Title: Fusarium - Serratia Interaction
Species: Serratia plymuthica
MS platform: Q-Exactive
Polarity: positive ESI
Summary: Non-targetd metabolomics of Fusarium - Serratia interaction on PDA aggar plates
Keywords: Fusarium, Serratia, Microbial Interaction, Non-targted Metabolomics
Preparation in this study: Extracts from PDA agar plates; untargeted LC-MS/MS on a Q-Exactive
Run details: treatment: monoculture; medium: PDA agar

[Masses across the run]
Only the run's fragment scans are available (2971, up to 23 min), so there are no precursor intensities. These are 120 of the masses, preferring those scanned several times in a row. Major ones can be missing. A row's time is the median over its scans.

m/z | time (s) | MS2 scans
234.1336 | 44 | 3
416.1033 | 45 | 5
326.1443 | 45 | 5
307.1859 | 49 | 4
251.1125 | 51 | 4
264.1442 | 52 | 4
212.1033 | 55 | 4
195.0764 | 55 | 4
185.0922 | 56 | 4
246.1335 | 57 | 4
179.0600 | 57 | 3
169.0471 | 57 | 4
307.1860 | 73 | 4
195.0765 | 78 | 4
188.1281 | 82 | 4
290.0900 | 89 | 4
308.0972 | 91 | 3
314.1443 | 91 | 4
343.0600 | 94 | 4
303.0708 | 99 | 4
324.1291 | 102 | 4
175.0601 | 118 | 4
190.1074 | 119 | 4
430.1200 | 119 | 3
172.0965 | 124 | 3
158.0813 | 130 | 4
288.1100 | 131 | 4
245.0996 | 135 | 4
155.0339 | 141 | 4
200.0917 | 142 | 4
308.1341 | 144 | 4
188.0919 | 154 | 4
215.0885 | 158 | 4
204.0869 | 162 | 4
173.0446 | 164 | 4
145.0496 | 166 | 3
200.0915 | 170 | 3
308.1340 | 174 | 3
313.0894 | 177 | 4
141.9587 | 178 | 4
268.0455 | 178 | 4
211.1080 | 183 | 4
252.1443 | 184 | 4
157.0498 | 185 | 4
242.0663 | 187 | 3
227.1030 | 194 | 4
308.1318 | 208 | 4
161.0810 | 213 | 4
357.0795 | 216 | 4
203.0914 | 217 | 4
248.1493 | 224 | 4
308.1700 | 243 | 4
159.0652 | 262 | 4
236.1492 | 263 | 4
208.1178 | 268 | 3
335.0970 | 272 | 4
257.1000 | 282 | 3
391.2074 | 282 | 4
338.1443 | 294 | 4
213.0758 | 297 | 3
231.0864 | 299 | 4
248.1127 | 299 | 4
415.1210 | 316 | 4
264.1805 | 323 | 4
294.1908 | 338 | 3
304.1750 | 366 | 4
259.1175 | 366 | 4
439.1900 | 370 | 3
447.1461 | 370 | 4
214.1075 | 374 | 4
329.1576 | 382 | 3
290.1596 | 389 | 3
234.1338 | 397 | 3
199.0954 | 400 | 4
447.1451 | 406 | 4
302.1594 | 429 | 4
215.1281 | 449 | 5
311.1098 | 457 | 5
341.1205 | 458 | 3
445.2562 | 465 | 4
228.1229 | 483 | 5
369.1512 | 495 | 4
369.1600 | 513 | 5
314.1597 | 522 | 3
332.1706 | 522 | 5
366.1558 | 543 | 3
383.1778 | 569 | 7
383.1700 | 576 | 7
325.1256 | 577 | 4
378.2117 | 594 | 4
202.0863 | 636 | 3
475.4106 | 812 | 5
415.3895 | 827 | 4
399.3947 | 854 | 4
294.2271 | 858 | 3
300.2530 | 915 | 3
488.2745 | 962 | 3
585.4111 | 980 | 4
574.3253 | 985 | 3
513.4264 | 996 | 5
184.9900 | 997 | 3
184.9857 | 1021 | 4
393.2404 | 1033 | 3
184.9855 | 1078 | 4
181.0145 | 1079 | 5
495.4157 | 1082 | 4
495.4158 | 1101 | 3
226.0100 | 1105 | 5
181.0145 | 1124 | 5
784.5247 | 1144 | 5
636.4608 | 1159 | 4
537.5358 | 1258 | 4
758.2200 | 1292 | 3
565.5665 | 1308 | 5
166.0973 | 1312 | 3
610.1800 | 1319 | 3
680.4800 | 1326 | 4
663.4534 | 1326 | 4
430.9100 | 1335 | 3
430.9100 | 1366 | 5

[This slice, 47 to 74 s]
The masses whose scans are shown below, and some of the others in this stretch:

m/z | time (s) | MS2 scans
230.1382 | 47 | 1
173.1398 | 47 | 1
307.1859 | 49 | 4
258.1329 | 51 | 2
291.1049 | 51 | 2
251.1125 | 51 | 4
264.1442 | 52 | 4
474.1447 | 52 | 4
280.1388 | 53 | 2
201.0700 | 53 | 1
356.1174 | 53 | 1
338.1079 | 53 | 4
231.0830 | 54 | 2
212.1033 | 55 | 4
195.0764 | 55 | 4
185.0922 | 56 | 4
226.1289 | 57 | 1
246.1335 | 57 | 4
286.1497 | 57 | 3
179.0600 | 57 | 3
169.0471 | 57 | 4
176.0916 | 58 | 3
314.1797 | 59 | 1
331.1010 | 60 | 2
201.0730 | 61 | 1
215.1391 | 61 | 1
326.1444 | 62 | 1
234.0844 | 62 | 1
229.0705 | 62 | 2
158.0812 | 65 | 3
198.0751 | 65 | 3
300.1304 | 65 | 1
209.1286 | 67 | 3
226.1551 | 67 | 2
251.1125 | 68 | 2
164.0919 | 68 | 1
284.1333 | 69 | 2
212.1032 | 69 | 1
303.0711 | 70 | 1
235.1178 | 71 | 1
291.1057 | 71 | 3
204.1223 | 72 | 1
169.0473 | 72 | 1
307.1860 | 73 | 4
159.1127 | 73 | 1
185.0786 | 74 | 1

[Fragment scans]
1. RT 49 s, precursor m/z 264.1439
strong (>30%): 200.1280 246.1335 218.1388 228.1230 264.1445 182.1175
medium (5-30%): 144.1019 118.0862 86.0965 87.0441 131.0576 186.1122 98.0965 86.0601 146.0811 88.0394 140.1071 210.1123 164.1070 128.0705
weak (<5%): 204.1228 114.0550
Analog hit: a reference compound | CC(C)CC(NC(C=O)C(O)C(O)C(O)CO)C(=O)O | [M+H]+ | delta -30.0106 | -CH2O. Likely C11H21NO6, observed as [M+H]+. The formula is firmer than the structure.
Assigned peaks: m/z 86.0965 C5H12N+; m/z 87.0441 C4H7O2+; m/z 88.0394 C3H6NO2+; m/z 98.0965 C6H12N+; m/z 114.0550 C5H8NO2+; m/z 140.1071 C8H14NO+; m/z 144.1019 C7H14NO2+; m/z 164.1070 C10H14NO+; m/z 182.1175 C10H16NO2+; m/z 186.1122 C9H16NO3+ (loss of C2H6O3); m/z 200.1280 C10H18NO3+ (loss of CH2O2 + H2O); m/z 210.1123 C11H16NO3+ (loss of 3 H2O); m/z 218.1388 C10H20NO4+ (loss of CH2O2); m/z 228.1230 C11H18NO4+ (loss of 2 H2O); m/z 246.1335 C11H20NO5+ (loss of H2O); m/z 264.1445 C11H22NO6+ (precursor)

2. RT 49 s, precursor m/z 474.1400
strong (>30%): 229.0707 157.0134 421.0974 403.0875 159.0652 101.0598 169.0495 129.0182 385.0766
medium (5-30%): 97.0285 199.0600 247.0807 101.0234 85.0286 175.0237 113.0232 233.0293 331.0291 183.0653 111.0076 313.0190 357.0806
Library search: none. Formula: undetermined. Fragments with one fitting formula: 113.0232 C5H5O3+, 111.0076 C5H3O3+, 101.0598 C5H9O2+, 101.0234 C4H5O3+, 97.0285 C5H5O2+, 85.0286 C4H5O2+.

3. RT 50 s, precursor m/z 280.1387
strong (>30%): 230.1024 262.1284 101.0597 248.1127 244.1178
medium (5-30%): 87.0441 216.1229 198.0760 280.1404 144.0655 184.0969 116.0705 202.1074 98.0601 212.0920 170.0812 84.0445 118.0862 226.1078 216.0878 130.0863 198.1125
Ion C11H22NO7+, likely [M+H]+ of C11H21NO7; structure open. (p = 0.99).
Assigned peaks: m/z 84.0445 C4H6NO+; m/z 87.0441 C4H7O2+; m/z 98.0601 C5H8NO+; m/z 101.0597 C5H9O2+; m/z 116.0705 C5H10NO2+; m/z 118.0862 C5H12NO2+; m/z 130.0863 C6H12NO2+; m/z 144.0655 C6H10NO3+; m/z 170.0812 C8H12NO3+; m/z 184.0969 C9H14NO3+; m/z 198.0760 C9H12NO4+; m/z 198.1125 C10H16NO3+; m/z 202.1074 C9H16NO4+ (loss of C2H6O3); m/z 212.0920 C10H14NO4+; m/z 216.0878 C9H14NO5+; m/z 216.1229 C10H18NO4+ (loss of CH2O2 + H2O); m/z 226.1078 C11H16NO4+ (loss of 3 H2O); m/z 230.1024 C10H16NO5+; m/z 244.1178 C11H18NO5+ (loss of 2 H2O); m/z 248.1127 C10H18NO6+ (loss of CH4O); m/z 262.1284 C11H20NO6+ (loss of H2O); m/z 280.1404 C11H22NO7+ (precursor)

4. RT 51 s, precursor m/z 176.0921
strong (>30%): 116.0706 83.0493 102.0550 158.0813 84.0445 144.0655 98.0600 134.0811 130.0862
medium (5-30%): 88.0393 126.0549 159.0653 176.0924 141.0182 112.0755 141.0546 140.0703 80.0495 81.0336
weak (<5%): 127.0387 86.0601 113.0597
Composition C7H14NO4+; not identified further. (p = 1.00).
Assigned peaks: m/z 80.0495 C5H6N+; m/z 81.0336 C5H5O+; m/z 83.0493 C5H7O+ (loss of C2H7NO3); m/z 84.0445 C4H6NO+ (loss of C3H8O3); m/z 86.0601 C4H8NO+ (loss of C3H6O3); m/z 88.0393 C3H6NO2+ (loss of C4H8O2); m/z 98.0600 C5H8NO+ (loss of C2H6O3); m/z 102.0550 C4H8NO2+ (loss of C3H6O2); m/z 112.0755 C6H10NO+ (loss of CH2O2 + H2O); m/z 113.0597 C6H9O2+ (loss of CH5NO2); m/z 116.0706 C5H10NO2+ (loss of C2H4O2); m/z 126.0549 C6H8NO2+; m/z 127.0387 C6H7O3+; m/z 130.0862 C6H12NO2+ (loss of CH2O2); m/z 134.0811 C5H12NO3+ (loss of C2H2O); m/z 140.0703 C7H10NO2+ (loss of 2 H2O); m/z 141.0546 C7H9O3+ (loss of H2O + NH3); m/z 144.0655 C6H10NO3+ (loss of CH4O); m/z 158.0813 C7H12NO3+ (loss of H2O); m/z 159.0653 C7H11O4+ (loss of NH3); m/z 176.0924 C7H14NO4+ (precursor)

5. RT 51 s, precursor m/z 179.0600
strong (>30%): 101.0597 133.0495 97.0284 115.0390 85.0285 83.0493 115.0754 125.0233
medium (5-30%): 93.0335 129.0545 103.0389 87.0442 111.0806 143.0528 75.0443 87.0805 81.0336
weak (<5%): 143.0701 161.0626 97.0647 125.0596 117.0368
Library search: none. Formula: undetermined. Fragments with one fitting formula: 103.0389 C4H7O3+, 101.0597 C5H9O2+, 87.0805 C5H11O+, 87.0442 C4H7O2+, 85.0285 C4H5O2+, 83.0493 C5H7O+, 75.0443 C3H7O2+.

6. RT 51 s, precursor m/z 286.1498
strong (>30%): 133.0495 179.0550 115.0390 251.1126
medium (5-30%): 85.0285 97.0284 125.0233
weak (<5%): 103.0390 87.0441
Ion C10H24NO8+, likely [M+NH4]+ of C10H20O8; structure open. (p = 0.97).
Assigned peaks: m/z 85.0285 C4H5O2+; m/z 97.0284 C5H5O2+; m/z 115.0390 C5H7O3+; m/z 125.0233 C6H5O3+; m/z 133.0495 C5H9O4+; m/z 251.1126 C10H19O7+ (loss of H2O + NH3)

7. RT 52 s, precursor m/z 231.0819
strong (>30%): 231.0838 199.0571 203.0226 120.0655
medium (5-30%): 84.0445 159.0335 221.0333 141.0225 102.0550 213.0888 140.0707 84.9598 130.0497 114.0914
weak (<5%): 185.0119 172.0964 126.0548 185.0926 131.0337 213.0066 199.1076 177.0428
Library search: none. Formula: undetermined. Fragments with one fitting formula: 84.0445 C4H6NO+. Possible markers: 84.0445 (glutamate or glutamine fragment).

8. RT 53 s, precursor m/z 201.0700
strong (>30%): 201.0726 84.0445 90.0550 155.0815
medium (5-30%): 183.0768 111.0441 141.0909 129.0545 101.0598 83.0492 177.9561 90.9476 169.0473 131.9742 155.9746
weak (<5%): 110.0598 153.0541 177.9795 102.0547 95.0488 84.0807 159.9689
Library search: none. Candidate ion formulas, none certain: C8H13N2O2S+, score 0.10. Fragments with one fitting formula: 111.0441 C6H7O2+, 101.0598 C5H9O2+, 90.0550 C3H8NO2+, 84.0445 C4H6NO+, 83.0492 C5H7O+. Possible markers: 84.0445 (glutamate or glutamine fragment).

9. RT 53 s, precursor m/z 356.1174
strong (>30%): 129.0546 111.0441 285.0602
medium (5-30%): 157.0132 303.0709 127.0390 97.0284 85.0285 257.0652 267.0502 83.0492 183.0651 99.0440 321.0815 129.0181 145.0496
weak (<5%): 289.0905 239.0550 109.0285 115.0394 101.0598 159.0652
Ion C12H22NO11+, likely [M+NH4]+ of C12H18O11; structure open. (p = 0.99).
Assigned peaks: m/z 83.0492 C5H7O+; m/z 85.0285 C4H5O2+; m/z 97.0284 C5H5O2+; m/z 99.0440 C5H7O2+; m/z 101.0598 C5H9O2+; m/z 109.0285 C6H5O2+; m/z 111.0441 C6H7O2+; m/z 115.0394 C5H7O3+; m/z 127.0390 C6H7O3+; m/z 129.0181 C5H5O4+; m/z 129.0546 C6H9O3+; m/z 145.0496 C6H9O4+; m/z 157.0132 C6H5O5+; m/z 159.0652 C7H11O4+; m/z 183.0651 C9H11O4+; m/z 239.0550 C11H11O6+; m/z 257.0652 C11H13O7+; m/z 267.0502 C12H11O7+; m/z 285.0602 C12H13O8+; m/z 303.0709 C12H15O9+ (loss of 2 H2O + NH3); m/z 321.0815 C12H17O10+ (loss of H2O + NH3)

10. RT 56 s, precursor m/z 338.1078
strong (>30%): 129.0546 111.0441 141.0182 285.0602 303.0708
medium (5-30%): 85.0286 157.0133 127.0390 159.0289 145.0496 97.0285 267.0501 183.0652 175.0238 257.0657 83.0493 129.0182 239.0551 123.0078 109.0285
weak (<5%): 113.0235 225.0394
Composition C12H20NO10+; not identified further. (p = 1.00).
Assigned peaks: m/z 83.0493 C5H7O+; m/z 85.0286 C4H5O2+; m/z 97.0285 C5H5O2+; m/z 109.0285 C6H5O2+; m/z 111.0441 C6H7O2+; m/z 113.0235 C5H5O3+; m/z 127.0390 C6H7O3+; m/z 129.0182 C5H5O4+; m/z 129.0546 C6H9O3+; m/z 141.0182 C6H5O4+; m/z 145.0496 C6H9O4+; m/z 157.0133 C6H5O5+; m/z 159.0289 C6H7O5+; m/z 175.0238 C6H7O6+; m/z 183.0652 C9H11O4+; m/z 225.0394 C10H9O6+; m/z 239.0551 C11H11O6+; m/z 257.0657 C11H13O7+; m/z 267.0501 C12H11O7+; m/z 285.0602 C12H13O8+ (loss of 2 H2O + NH3); m/z 303.0708 C12H15O9+ (loss of H2O + NH3)

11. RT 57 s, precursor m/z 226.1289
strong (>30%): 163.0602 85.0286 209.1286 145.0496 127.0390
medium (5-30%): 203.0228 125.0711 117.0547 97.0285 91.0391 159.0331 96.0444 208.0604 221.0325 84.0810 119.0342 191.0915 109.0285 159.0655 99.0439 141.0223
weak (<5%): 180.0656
Ion C8H20NO6+, likely [M+NH4]+ of C8H16O6; structure open. (p = 0.81). Likely class: Organooxygen compounds.
Assigned peaks: m/z 85.0286 C4H5O2+; m/z 91.0391 C3H7O3+; m/z 97.0285 C5H5O2+; m/z 99.0439 C5H7O2+; m/z 109.0285 C6H5O2+; m/z 117.0547 C5H9O3+; m/z 119.0342 C4H7O4+; m/z 127.0390 C6H7O3+; m/z 145.0496 C6H9O4+; m/z 159.0655 C7H11O4+; m/z 163.0602 C6H11O5+; m/z 191.0915 C8H15O5+ (loss of H2O + NH3)
Candidates for C8H16O6 [M+NH4]+, with the chance of each: Eleutheroside C, CCOC1OC(CO)C(O)C(O)C1O 0.32; something else 0.68

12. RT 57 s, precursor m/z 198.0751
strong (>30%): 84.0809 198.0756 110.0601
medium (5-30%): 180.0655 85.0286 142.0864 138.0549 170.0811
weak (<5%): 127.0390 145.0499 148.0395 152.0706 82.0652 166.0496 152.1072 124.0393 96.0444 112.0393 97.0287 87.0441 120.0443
Composition C9H12NO4+; not identified further. (p = 0.91).
Assigned peaks: m/z 82.0652 C5H8N+; m/z 84.0809 C5H10N+; m/z 85.0286 C4H5O2+; m/z 110.0601 C6H8NO+ (loss of C3H4O3); m/z 127.0390 C6H7O3+ (loss of C3H5NO); m/z 138.0549 C7H8NO2+ (loss of C2H4O2); m/z 142.0864 C7H12NO2+ (loss of C2O2); m/z 145.0499 C6H9O4+ (loss of C3H3N); m/z 148.0395 C8H6NO2+; m/z 152.0706 C8H10NO2+ (loss of CH2O2); m/z 170.0811 C8H12NO3+ (loss of CO); m/z 180.0655 C9H10NO3+ (loss of H2O); m/z 198.0756 C9H12NO4+ (precursor)

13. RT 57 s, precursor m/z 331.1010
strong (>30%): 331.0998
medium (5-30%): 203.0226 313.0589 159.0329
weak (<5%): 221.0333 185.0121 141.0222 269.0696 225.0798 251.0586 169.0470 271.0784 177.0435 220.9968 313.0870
Composition C12H20NaO9+; not identified further. Another ion of the same compound would help confirm this.

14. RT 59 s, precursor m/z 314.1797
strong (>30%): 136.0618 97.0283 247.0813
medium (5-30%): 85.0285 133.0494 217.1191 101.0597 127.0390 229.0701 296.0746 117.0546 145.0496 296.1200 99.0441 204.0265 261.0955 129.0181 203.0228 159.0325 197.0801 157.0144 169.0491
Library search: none. Formula: undetermined. Fragments with one fitting formula: 127.0390 C6H7O3+, 117.0546 C5H9O3+, 99.0441 C5H7O2+, 85.0285 C4H5O2+.

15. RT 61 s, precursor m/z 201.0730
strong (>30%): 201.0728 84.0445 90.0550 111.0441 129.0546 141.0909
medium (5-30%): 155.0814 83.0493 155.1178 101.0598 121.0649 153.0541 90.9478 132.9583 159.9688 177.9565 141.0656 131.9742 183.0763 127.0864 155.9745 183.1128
Tentative composition C7H14NaO5+. The call may need more than this one scan.

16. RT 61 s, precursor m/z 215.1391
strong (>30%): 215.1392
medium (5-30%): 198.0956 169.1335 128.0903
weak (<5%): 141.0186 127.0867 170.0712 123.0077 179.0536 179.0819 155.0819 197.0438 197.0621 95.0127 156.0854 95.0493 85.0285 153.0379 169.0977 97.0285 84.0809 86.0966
Ion C10H19N2O3+, likely [M+H]+ of C10H18N2O3; structure open.

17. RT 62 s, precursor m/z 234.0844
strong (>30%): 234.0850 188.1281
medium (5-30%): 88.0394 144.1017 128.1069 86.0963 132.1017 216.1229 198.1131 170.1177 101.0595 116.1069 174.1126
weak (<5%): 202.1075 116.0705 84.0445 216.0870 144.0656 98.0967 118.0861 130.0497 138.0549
Composition C9H13N3NaO3+; not identified further. Another ion of the same compound would help confirm this.

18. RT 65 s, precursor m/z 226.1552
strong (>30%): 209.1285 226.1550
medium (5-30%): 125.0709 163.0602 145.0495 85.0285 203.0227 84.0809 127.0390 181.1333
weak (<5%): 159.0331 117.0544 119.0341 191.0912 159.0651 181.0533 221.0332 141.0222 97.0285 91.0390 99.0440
Tentative composition C11H20N3O2+. (p = 0.81). Likely class: Carboxylic acids and derivatives.
Assigned peaks: m/z 84.0809 C5H10N+; m/z 85.0285 C4H5O2+; m/z 125.0709 C6H9N2O+; m/z 181.1333 C10H17N2O+ (loss of CH3NO); m/z 209.1285 C11H17N2O2+ (loss of NH3); m/z 226.1550 C11H20N3O2+ (precursor)
Candidates for C11H19N3O2 [M+H]+, with the chance of each: NCCCCC1NC(=O)C2CCCN2C1=O 0.24; something else 0.76

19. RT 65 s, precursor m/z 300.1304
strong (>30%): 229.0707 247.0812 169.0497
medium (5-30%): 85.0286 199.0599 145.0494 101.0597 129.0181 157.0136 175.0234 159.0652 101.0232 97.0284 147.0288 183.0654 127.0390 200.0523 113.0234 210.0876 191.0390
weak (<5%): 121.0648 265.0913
Ion C10H22NO9+, likely [M+NH4]+ of C10H18O9; structure open. (p = 0.79).
Assigned peaks: m/z 85.0286 C4H5O2+; m/z 97.0284 C5H5O2+; m/z 101.0232 C4H5O3+; m/z 101.0597 C5H9O2+; m/z 113.0234 C5H5O3+; m/z 121.0648 C8H9O+; m/z 127.0390 C6H7O3+; m/z 129.0181 C5H5O4+; m/z 145.0494 C6H9O4+; m/z 147.0288 C5H7O5+; m/z 157.0136 C6H5O5+; m/z 159.0652 C7H11O4+; m/z 169.0497 C8H9O4+; m/z 183.0654 C9H11O4+; m/z 199.0599 C9H11O5+; m/z 229.0707 C10H13O6+; m/z 247.0812 C10H15O7+ (loss of 2 H2O + NH3); m/z 265.0913 C10H17O8+ (loss of H2O + NH3)

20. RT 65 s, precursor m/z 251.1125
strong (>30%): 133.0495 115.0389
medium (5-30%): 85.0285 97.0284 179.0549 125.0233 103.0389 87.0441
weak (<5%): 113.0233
Ion C10H19O7+, likely [M+H]+ of C10H18O7; structure open. (p = 0.88).
Assigned peaks: m/z 85.0285 C4H5O2+; m/z 87.0441 C4H7O2+; m/z 97.0284 C5H5O2+; m/z 103.0389 C4H7O3+; m/z 115.0389 C5H7O3+; m/z 125.0233 C6H5O3+; m/z 133.0495 C5H9O4+; m/z 179.0549 C6H11O6+ (loss of C4H8O)

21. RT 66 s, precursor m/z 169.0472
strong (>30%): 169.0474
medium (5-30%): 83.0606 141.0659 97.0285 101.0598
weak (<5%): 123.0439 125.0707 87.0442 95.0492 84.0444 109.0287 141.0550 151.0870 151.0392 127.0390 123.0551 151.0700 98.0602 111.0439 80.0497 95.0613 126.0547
Ion C6H10NaO4+, likely [M+Na]+ of C6H10O4; structure open.

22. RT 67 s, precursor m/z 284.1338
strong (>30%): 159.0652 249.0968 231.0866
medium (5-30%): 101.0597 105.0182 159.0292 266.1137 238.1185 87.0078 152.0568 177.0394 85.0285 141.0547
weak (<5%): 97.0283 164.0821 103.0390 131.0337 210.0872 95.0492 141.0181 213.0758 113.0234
Tentative composition C10H22NO8+. (p = 0.61).
Assigned peaks: m/z 85.0285 C4H5O2+; m/z 87.0078 C3H3O3+; m/z 97.0283 C5H5O2+; m/z 101.0597 C5H9O2+; m/z 103.0390 C4H7O3+; m/z 105.0182 C3H5O4+; m/z 141.0547 C7H9O3+; m/z 159.0652 C7H11O4+; m/z 231.0866 C10H15O6+ (loss of 2 H2O + NH3); m/z 249.0968 C10H17O7+ (loss of H2O + NH3)

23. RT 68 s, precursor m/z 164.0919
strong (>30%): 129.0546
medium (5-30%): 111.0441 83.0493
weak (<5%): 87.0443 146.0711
Composition C6H14NO4+; not identified further. (p = 1.00).
Assigned peaks: m/z 83.0493 C5H7O+; m/z 111.0441 C6H7O2+ (loss of 2 H2O + NH3); m/z 129.0546 C6H9O3+ (loss of H2O + NH3)

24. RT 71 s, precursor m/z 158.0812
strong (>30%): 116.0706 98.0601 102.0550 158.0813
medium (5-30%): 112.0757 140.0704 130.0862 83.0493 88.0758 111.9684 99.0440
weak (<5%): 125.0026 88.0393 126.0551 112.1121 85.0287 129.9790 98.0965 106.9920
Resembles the [M+H]+ spectrum of N-acetyl-dl-glutamic acid (CC(=O)NC(CCC(=O)O)C(=O)O, m/z 190.0710); the precursor differs by -O2. Ion C7H12NO3+, neutral C7H11NO3. The scaffold is a hypothesis.
Assigned peaks: m/z 83.0493 C5H7O+ (loss of C2H5NO2); m/z 88.0393 C3H6NO2+ (loss of C4H6O); m/z 98.0601 C5H8NO+ (loss of C2H4O2); m/z 102.0550 C4H8NO2+ (loss of C3H4O); m/z 112.0757 C6H10NO+ (loss of CH2O2); m/z 116.0706 C5H10NO2+ (loss of C2H2O); m/z 126.0551 C6H8NO2+ (loss of CH4O); m/z 130.0862 C6H12NO2+ (loss of CO); m/z 140.0704 C7H10NO2+ (loss of H2O); m/z 158.0813 C7H12NO3+ (precursor)

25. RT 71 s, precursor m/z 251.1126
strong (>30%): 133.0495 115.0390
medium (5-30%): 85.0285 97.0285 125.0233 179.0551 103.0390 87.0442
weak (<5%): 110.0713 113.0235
Ion C10H19O7+, likely [M+H]+ of C10H18O7; structure open. (p = 0.88).
Assigned peaks: m/z 85.0285 C4H5O2+; m/z 87.0442 C4H7O2+; m/z 97.0285 C5H5O2+; m/z 103.0390 C4H7O3+; m/z 115.0390 C5H7O3+; m/z 125.0233 C6H5O3+; m/z 133.0495 C5H9O4+; m/z 179.0551 C6H11O6+ (loss of C4H8O)

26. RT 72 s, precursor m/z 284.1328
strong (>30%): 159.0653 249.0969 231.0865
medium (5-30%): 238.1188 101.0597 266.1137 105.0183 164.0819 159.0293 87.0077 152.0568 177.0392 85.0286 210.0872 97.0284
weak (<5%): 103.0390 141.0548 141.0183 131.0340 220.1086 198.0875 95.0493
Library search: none. Formula: undetermined. Fragments with one fitting formula: 105.0183 C3H5O4+, 101.0597 C5H9O2+, 87.0077 C3H3O3+, 85.0286 C4H5O2+.

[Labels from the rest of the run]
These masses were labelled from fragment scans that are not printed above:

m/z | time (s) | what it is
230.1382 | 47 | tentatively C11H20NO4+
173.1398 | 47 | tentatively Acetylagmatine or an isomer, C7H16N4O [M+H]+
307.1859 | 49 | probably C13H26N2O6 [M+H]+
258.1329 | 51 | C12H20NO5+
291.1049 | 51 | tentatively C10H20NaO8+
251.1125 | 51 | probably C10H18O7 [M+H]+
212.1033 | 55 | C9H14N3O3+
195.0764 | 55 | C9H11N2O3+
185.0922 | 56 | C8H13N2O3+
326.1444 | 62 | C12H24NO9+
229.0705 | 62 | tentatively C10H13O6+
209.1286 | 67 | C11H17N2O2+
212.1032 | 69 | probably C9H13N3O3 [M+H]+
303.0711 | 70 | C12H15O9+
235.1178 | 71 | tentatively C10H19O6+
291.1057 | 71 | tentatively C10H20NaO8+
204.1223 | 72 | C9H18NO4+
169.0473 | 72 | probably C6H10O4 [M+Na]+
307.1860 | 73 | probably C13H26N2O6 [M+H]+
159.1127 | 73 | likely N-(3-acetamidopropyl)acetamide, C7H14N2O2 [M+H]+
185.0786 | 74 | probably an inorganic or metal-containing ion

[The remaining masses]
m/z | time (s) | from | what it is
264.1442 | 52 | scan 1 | probably C11H21NO6 [M+H]+
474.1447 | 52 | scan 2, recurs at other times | unknown (perhaps background, or a peak's tail)
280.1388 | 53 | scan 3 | probably C11H21NO7 [M+H]+
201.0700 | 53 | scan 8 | unknown
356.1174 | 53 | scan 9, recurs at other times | probably C12H18O11 [M+NH4]+ (perhaps background, or a peak's tail)
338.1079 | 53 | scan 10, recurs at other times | C12H20NO10+ (perhaps background, or a peak's tail)
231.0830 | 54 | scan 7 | unknown
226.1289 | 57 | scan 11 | probably C8H16O6 [M+NH4]+
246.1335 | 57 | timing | probably [M+H-H2O]+ of the molecule that gives 264.1442 (C11H21NO6)
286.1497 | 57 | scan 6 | probably C10H20O8 [M+NH4]+
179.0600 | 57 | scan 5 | unknown
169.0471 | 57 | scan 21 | probably C6H10O4 [M+Na]+
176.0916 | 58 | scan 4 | C7H14NO4+
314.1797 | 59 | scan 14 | unknown
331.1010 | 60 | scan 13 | probably C12H20NaO9+
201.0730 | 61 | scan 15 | tentatively C7H14NaO5+
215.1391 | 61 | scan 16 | probably C10H18N2O3 [M+H]+
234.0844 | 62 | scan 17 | probably C9H13N3NaO3+
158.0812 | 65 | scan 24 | probably C7H11NO3 [M+H]+
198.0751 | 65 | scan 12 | C9H12NO4+
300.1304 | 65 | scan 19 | probably C10H18O9 [M+NH4]+
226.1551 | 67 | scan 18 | tentatively C11H20N3O2+
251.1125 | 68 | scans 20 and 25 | probably C10H18O7 [M+H]+
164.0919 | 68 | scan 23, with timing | probably [M+NH4]+ of the molecule that gives 169.0473 (C6H10O4)
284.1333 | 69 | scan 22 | tentatively C10H22NO8+

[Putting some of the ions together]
- At 52 s, 2 masses probably come from one molecule, C11H21NO6: 264.1442 [M+H]+ and 246.1335 [M+H-H2O]+.
- At 72 s, 2 masses probably come from one molecule, C6H10O4: 169.0473 [M+Na]+ and 164.0919 [M+NH4]+.